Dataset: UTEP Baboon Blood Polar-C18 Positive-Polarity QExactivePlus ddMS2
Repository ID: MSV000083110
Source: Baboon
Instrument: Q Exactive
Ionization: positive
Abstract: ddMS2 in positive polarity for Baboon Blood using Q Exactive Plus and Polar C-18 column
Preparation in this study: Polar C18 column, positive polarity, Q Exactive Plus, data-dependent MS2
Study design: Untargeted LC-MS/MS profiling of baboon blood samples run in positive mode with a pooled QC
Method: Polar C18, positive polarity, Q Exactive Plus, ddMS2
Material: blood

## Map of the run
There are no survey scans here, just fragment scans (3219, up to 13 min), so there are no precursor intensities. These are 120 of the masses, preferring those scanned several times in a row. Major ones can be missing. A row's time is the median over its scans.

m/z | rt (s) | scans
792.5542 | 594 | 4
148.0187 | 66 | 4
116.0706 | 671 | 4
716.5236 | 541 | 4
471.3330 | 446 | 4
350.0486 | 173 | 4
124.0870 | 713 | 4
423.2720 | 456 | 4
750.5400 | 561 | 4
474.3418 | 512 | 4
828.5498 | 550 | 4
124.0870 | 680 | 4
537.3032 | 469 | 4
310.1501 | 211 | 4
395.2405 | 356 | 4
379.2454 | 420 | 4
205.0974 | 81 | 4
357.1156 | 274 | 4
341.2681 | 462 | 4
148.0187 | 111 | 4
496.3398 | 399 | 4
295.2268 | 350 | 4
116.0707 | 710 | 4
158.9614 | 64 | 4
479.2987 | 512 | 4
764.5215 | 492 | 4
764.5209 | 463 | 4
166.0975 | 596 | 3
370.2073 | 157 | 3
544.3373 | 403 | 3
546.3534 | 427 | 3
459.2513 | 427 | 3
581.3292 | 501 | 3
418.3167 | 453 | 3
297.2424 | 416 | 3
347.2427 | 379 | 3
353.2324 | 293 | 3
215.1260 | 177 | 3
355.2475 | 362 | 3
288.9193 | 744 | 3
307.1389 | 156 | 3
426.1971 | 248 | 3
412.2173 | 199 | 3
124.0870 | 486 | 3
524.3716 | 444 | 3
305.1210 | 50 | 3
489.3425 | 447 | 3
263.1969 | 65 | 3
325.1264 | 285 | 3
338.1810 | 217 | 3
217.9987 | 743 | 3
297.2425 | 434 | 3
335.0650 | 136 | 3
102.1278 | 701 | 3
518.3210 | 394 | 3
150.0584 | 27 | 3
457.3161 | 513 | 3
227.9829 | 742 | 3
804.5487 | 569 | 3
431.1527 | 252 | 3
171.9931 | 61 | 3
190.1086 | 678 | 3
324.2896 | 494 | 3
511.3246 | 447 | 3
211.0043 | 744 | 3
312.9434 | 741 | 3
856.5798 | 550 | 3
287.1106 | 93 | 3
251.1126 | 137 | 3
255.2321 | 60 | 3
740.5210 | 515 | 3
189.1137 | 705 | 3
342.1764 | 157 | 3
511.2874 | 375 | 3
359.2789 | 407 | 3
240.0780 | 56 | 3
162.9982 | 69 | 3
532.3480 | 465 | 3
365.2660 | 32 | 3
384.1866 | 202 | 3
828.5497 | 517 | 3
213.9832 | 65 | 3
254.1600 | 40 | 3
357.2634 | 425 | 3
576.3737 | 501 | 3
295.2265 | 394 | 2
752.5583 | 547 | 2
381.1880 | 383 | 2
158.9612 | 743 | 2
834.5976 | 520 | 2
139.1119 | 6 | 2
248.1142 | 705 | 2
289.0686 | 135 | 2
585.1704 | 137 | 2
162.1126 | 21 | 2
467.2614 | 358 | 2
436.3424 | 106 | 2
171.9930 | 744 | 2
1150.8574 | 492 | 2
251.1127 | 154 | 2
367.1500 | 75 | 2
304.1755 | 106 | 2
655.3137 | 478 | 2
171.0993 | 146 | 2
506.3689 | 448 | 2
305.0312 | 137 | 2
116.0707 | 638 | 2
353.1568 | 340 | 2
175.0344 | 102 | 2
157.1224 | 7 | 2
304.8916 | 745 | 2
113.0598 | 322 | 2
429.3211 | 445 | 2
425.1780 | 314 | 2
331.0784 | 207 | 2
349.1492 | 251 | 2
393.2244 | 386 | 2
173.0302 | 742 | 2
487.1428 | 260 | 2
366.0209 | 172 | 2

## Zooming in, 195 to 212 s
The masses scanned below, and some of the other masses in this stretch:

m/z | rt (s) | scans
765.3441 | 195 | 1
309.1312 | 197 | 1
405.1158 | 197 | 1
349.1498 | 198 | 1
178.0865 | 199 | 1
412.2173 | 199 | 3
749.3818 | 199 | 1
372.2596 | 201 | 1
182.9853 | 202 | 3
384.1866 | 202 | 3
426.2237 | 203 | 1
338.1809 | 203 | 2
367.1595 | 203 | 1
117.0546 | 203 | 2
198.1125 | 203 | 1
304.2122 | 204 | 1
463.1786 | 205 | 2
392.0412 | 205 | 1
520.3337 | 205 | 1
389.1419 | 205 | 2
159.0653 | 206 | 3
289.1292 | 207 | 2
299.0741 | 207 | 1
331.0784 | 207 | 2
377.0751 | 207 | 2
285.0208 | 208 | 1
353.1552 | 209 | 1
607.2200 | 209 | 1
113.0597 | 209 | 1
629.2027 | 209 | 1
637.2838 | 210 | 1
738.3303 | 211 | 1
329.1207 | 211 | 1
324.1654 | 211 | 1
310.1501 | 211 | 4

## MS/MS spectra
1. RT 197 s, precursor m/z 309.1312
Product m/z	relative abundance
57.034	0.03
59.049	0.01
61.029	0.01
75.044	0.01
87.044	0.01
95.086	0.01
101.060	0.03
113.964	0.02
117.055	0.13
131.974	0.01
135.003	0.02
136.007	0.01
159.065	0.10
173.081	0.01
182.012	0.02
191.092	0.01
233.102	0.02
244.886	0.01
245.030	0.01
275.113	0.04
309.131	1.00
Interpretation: Tentatively C=C(C)C(=O)OCCOCCOCCOC(=O)C(=C)C (C14H22O6, [M+Na]+). This ion alone may not settle the call.
Peak formulas, by exact mass: 309.131 = precursor; 233.102 = C10H17O6+ (C4H5Na lost); 191.092 = C8H15O5+; 173.081 = C8H13O4+; 159.065 = C7H11O4+; 117.055 = C5H9O3+; 101.060 = C5H9O2+; 95.086 = C7H11+; 87.044 = C4H7O2+; 75.044 = C3H7O2+; 61.029 = C2H5O2+; 59.049 = C3H7O+; 57.034 = C3H5O+

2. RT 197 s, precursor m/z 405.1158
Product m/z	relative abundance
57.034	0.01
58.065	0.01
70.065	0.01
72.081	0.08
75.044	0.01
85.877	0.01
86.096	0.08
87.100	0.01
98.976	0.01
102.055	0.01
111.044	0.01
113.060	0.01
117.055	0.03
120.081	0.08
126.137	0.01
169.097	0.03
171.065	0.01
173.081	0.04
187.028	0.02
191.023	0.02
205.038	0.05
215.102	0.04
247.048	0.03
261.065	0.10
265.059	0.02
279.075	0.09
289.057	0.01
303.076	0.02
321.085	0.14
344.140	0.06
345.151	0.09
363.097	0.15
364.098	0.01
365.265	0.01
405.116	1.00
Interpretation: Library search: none. Formula: undetermined. Low-mass fragments fit 120.081 C8H10N+, 117.055 C5H9O3+, 111.044 C6H7O2+, 102.055 C4H8NO2+, 86.096 C5H12N+, 72.081 C4H10N+, 70.065 C4H8N+, 58.065 C3H8N+, 57.034 C3H5O+. Often a marker: 120.081 (phenylalanine immonium), 86.096 (leucine or isoleucine immonium); isomers are possible.

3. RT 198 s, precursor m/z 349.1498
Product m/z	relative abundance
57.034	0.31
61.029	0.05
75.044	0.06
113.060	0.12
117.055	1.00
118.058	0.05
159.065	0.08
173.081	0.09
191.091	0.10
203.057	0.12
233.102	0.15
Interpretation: Tentative composition C15H25O9+.
Structure candidates, most likely first: CC(=O)OCC(O)COCC(COCC(O)COC(C)=O)OC(C)=O as [M+H-H2O]+, p=0.17; O=C(O)CCCC1OC(CCCC(=O)O)OC(CCCC(=O)O)O1 as [M+H]+, p=0.05; other, p=0.78
Peak formulas, by exact mass: 233.102 = C10H17O6+; 191.091 = C8H15O5+; 173.081 = C8H13O4+; 159.065 = C7H11O4+; 117.055 = C5H9O3+; 113.060 = C6H9O2+; 75.044 = C3H7O2+; 61.029 = C2H5O2+; 57.034 = C3H5O+

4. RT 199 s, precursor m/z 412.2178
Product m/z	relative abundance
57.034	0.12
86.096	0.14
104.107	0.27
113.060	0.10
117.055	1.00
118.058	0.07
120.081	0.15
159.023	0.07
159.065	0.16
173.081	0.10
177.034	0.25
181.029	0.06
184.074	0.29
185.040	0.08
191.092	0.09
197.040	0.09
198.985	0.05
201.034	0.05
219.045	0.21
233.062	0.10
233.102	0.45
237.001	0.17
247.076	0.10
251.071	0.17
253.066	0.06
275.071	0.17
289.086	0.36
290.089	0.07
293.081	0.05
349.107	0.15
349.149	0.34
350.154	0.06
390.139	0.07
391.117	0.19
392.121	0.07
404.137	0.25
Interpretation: Tentative composition C17H34NO10+.
Peak formulas, by exact mass: 349.149 = C15H25O9+; 233.102 = C10H17O6+; 191.092 = C8H15O5+; 173.081 = C8H13O4+; 159.065 = C7H11O4+; 117.055 = C5H9O3+; 113.060 = C6H9O2+; 57.034 = C3H5O+

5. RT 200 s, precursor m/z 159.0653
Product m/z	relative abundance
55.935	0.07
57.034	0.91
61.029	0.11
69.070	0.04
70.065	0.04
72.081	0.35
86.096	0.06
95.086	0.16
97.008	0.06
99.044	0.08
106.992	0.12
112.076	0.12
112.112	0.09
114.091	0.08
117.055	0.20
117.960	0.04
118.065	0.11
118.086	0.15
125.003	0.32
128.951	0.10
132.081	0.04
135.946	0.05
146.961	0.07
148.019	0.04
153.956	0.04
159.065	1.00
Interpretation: Ion formula C7H11O4+; adduct and structure open. Possibly formed in the source.

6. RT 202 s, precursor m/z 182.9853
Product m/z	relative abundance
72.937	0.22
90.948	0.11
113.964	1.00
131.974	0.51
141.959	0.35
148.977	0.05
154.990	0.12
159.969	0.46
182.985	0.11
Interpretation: Likely inorganic or metal-containing ion.

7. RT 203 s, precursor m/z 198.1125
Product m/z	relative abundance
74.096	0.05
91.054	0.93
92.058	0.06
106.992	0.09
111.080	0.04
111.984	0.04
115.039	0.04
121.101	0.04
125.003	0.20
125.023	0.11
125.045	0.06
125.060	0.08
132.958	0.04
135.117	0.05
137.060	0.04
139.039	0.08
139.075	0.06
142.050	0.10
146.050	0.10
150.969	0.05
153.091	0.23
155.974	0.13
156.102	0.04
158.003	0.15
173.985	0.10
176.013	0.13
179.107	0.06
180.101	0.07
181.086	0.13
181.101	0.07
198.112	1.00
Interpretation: Tentative composition C10H16NO3+.
Peak formulas, by exact mass: 198.112 = precursor; 181.086 = C10H13O3+ (NH3 lost); 180.101 = C10H14NO2+ (H2O lost); 156.102 = C8H14NO2+ (C2H2O lost); 153.091 = C9H13O2+ (CH3NO lost); 142.050 = C6H8NO3+ (C4H8 lost); 139.075 = C8H11O2+ (C2H5NO lost); 139.039 = C7H7O3+ (C3H9N lost); 137.060 = C8H9O2+ (C2H7NO lost); 125.060 = C7H9O2+ (C3H7NO lost); 125.023 = C6H5O3+ (C4H11N lost); 121.101 = C9H13+ (CH3NO3 lost); 115.039 = C5H7O3+ (C5H9N lost); 111.080 = C7H11O+ (C3H5NO2 lost); 91.054 = C7H7+; 74.096 = C4H12N+

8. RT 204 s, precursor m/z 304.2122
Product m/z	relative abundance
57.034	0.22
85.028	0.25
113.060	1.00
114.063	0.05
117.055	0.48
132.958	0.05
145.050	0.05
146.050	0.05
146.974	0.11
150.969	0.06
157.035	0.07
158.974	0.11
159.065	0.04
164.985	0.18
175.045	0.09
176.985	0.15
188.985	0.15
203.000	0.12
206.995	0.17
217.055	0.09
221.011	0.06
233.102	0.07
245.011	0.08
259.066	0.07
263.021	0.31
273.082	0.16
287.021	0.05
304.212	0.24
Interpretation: Ion formula C15H30NO5+; adduct and structure open. Class: Fatty Acyls. This scan alone may not settle the call.
Peak formulas, by exact mass: 304.212 = precursor; 159.065 = C7H11O4+; 145.050 = C6H9O4+; 117.055 = C5H9O3+; 113.060 = C6H9O2+; 85.028 = C4H5O2+; 57.034 = C3H5O+

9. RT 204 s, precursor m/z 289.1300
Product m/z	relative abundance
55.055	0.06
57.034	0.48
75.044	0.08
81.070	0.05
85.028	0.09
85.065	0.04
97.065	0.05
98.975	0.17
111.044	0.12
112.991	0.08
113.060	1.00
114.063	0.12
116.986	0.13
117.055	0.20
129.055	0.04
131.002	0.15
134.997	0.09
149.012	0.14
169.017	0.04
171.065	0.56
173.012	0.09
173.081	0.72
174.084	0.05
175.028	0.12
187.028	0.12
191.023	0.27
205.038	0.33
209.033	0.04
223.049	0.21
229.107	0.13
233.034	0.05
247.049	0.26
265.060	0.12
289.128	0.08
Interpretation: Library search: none. Formula: undetermined. Low-mass fragments fit 117.055 C5H9O3+, 113.060 C6H9O2+, 111.044 C6H7O2+, 85.028 C4H5O2+, 75.044 C3H7O2+, 57.034 C3H5O+, 55.055 C4H7+.

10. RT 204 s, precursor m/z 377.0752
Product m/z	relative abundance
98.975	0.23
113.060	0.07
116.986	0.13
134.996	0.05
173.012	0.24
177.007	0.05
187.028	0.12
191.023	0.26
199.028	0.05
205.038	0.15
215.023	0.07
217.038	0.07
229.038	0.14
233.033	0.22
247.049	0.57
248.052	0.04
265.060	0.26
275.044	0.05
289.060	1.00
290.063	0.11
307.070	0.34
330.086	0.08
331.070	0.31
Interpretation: Likely metal adduct ion.

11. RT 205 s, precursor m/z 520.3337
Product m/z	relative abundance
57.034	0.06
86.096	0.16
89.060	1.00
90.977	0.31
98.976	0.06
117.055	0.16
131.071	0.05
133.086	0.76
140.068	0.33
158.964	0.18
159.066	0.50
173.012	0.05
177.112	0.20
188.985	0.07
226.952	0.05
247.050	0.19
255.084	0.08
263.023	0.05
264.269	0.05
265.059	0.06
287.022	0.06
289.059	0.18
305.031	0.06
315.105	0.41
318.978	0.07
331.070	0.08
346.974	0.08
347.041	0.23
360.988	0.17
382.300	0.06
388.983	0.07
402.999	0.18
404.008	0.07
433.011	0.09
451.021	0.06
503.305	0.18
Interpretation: [M+NH4]+ of C22H46O12, probably undecaethylene glycol, OCCOCCOCCOCCOCCOCCOCCOCCOCCOCCOCCO. Class: Organooxygen compounds.
Structure candidates for C22H46O12 [M+NH4]+, most likely first: undecaethylene glycol, OCCOCCOCCOCCOCCOCCOCCOCCOCCOCCOCCO, p=0.85; other, p=0.15
Peak formulas, by exact mass: 503.305 = C22H47O12+ (NH3 lost); 264.269 = C18H34N+; 177.112 = C8H17O4+; 159.066 = C7H11O4+; 133.086 = C6H13O3+; 131.071 = C6H11O3+; 117.055 = C5H9O3+; 89.060 = C4H9O2+; 57.034 = C3H5O+

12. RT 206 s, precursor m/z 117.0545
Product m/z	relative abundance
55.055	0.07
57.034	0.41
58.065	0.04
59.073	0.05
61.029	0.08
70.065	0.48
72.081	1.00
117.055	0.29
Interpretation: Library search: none. Formula: undetermined. Neutral losses: C2H4O2 to 57.034. Low-mass fragments fit 61.029 C2H5O2+, 57.034 C3H5O+, 55.055 C4H7+.

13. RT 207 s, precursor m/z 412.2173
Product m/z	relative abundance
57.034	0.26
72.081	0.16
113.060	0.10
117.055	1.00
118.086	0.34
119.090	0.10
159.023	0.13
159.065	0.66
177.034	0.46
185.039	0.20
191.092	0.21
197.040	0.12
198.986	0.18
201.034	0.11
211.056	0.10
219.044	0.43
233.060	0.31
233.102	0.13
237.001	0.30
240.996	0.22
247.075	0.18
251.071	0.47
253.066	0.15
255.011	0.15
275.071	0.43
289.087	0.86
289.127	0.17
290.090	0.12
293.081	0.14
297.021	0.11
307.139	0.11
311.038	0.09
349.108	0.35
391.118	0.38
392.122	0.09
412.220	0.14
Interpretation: Tentative composition C17H34NO10+. This scan alone may not settle the call.

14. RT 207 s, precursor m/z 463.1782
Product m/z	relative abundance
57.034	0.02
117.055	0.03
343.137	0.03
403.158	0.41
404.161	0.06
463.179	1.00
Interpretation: Likely formula C18H32O12 ([M+Na]+, ion C18H32NaO12+).
Structure candidates for C18H32O12 [M+Na]+, most likely first: CC(=O)OCC(O)COCC(COCC(O)COC(C)=O)OCC(O)COC(C)=O (in silico), p=0.12; CC(=O)OCC(CO)OCC(COC(CO)COC(C)=O)OC(CO)COC(C)=O (in silico), p=0.03; other, p=0.85
Peak formulas, by exact mass: 463.179 = precursor; 403.158 = C16H28NaO10+ (C2H4O2 lost); 343.137 = C14H24NaO8+; 117.055 = C5H9O3+; 57.034 = C3H5O+

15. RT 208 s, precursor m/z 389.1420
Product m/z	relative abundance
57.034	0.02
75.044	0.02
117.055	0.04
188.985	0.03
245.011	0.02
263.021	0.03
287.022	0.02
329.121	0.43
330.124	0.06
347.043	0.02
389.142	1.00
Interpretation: Likely formula C15H26O10 ([M+Na]+, ion C15H26NaO10+). Class: Glycerolipids.
Structure candidates for C15H26O10 [M+Na]+, most likely first: CC(=O)OCC(O)COCC(COCC(O)COC(C)=O)OC(C)=O, p=0.19; CC(=O)OCC(COCC(COCC(O)CO)OC(C)=O)OC(C)=O (in silico), p=0.13; CC(=O)OCC(CO)OCC(CO)OCC(COC(C)=O)OC(C)=O, p=0.06; other, p=0.62
Peak formulas, by exact mass: 389.142 = precursor; 329.121 = C13H22NaO8+ (C2H4O2 lost); 117.055 = C5H9O3+; 75.044 = C3H7O2+; 57.034 = C3H5O+

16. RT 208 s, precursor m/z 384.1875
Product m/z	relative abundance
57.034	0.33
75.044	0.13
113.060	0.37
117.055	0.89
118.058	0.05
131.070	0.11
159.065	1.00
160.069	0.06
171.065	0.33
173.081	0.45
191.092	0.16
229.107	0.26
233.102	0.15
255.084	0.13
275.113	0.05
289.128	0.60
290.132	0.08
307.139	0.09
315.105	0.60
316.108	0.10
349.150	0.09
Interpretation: Comes out with scan 15, and the two masses fit one molecule, C15H26O10, as [M+Na]+ there and [M+NH4]+ here. That would make the ion C15H30NO10+.
Structure candidates for C15H26O10 [M+NH4]+, most likely first: CC(=O)OCC(COCC(COCC(O)CO)OC(C)=O)OC(C)=O (in silico), p=0.07; CC(=O)OCC(O)COCC(COCC(O)COC(C)=O)OC(C)=O, p=0.05; other, p=0.88
Peak formulas, by exact mass: 349.150 = C15H25O9+ (H2O + NH3 lost); 307.139 = C13H23O8+ (C2H7NO2 lost); 289.128 = C13H21O7+; 275.113 = C12H19O7+; 233.102 = C10H17O6+; 191.092 = C8H15O5+; 173.081 = C8H13O4+; 171.065 = C8H11O4+; 159.065 = C7H11O4+; 131.070 = C6H11O3+; 117.055 = C5H9O3+; 113.060 = C6H9O2+; 75.044 = C3H7O2+; 57.034 = C3H5O+

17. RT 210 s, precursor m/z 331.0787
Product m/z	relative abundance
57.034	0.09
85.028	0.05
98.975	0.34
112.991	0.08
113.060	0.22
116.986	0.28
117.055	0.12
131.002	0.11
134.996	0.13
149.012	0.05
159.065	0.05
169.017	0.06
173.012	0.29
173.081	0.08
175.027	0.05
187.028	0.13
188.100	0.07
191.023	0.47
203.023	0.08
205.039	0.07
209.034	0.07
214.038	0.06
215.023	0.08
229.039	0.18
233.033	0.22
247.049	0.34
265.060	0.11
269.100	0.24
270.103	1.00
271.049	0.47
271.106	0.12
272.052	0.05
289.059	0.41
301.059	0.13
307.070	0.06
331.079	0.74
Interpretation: Tentative composition C12H20KO8+. This ion alone may not settle the call.

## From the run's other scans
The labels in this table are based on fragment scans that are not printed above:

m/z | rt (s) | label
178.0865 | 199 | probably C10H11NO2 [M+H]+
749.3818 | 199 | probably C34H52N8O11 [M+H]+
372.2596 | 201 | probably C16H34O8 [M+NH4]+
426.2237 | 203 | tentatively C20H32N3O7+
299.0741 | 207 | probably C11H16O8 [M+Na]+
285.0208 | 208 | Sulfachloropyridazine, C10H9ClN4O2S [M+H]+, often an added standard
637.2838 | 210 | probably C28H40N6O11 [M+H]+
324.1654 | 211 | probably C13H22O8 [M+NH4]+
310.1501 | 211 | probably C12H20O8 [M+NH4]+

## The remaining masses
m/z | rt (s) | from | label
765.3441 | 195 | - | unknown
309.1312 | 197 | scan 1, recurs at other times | tentatively C=C(C)C(=O)OCCOCCOCCOC(=O)C(=C)C, C14H22O6 [M+Na]+, usually a lab contaminant (perhaps background, or a peak's tail)
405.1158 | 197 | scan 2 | unknown
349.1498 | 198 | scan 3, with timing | probably [M+H-H2O]+ of the molecule that gives 384.1866 (C15H26O10)
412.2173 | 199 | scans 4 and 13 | tentatively C17H34NO10+
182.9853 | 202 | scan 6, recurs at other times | probably an inorganic or metal-containing ion (perhaps background, or a peak's tail)
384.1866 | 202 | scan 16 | probably C15H26O10 [M+NH4]+
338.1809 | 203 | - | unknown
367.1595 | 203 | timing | probably [M+H]+ of the molecule that gives 384.1866 (C15H26O10)
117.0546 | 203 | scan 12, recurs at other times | unknown (perhaps background, or a peak's tail)
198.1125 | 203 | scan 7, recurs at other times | tentatively C10H16NO3+ (perhaps background, or a peak's tail)
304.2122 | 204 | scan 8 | probably C15H30NO5+
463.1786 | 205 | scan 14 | probably C18H32O12 [M+Na]+
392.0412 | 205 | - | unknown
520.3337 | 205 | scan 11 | likely undecaethylene glycol, C22H46O12 [M+NH4]+, usually a lab contaminant
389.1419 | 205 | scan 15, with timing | probably [M+Na]+ of the molecule that gives 384.1866 (C15H26O10)
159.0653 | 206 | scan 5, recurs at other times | probably C7H11O4+ (perhaps background, or a peak's tail)
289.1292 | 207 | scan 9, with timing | probably [M+H-H2O]+ of the molecule that gives 324.1654 (C13H22O8)
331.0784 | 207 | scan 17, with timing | probably [M+K]+ of the molecule that gives 310.1501 (C12H20O8)
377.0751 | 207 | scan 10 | probably a metal adduct ion
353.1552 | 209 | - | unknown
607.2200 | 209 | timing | probably [2M+Na]+ of the molecule that gives 310.1501 (C12H20O8)
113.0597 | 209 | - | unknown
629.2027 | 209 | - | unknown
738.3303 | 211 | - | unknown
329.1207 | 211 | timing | probably [M+Na]+ of the molecule that gives 324.1654 (C13H22O8)

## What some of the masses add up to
- At 202 s, 4 masses probably come from one molecule, C15H26O10: 384.1866 [M+NH4]+, 367.1595 [M+H]+, 389.1419 [M+Na]+ and 349.1498 [M+H-H2O]+.
- At 211 s, 3 masses probably come from one molecule, C13H22O8: 324.1654 [M+NH4]+, 329.1207 [M+Na]+ and 289.1292 [M+H-H2O]+.
- At 211 s, 3 masses probably come from one molecule, C12H20O8: 310.1501 [M+NH4]+, 331.0784 [M+K]+ and 607.2200 [2M+Na]+.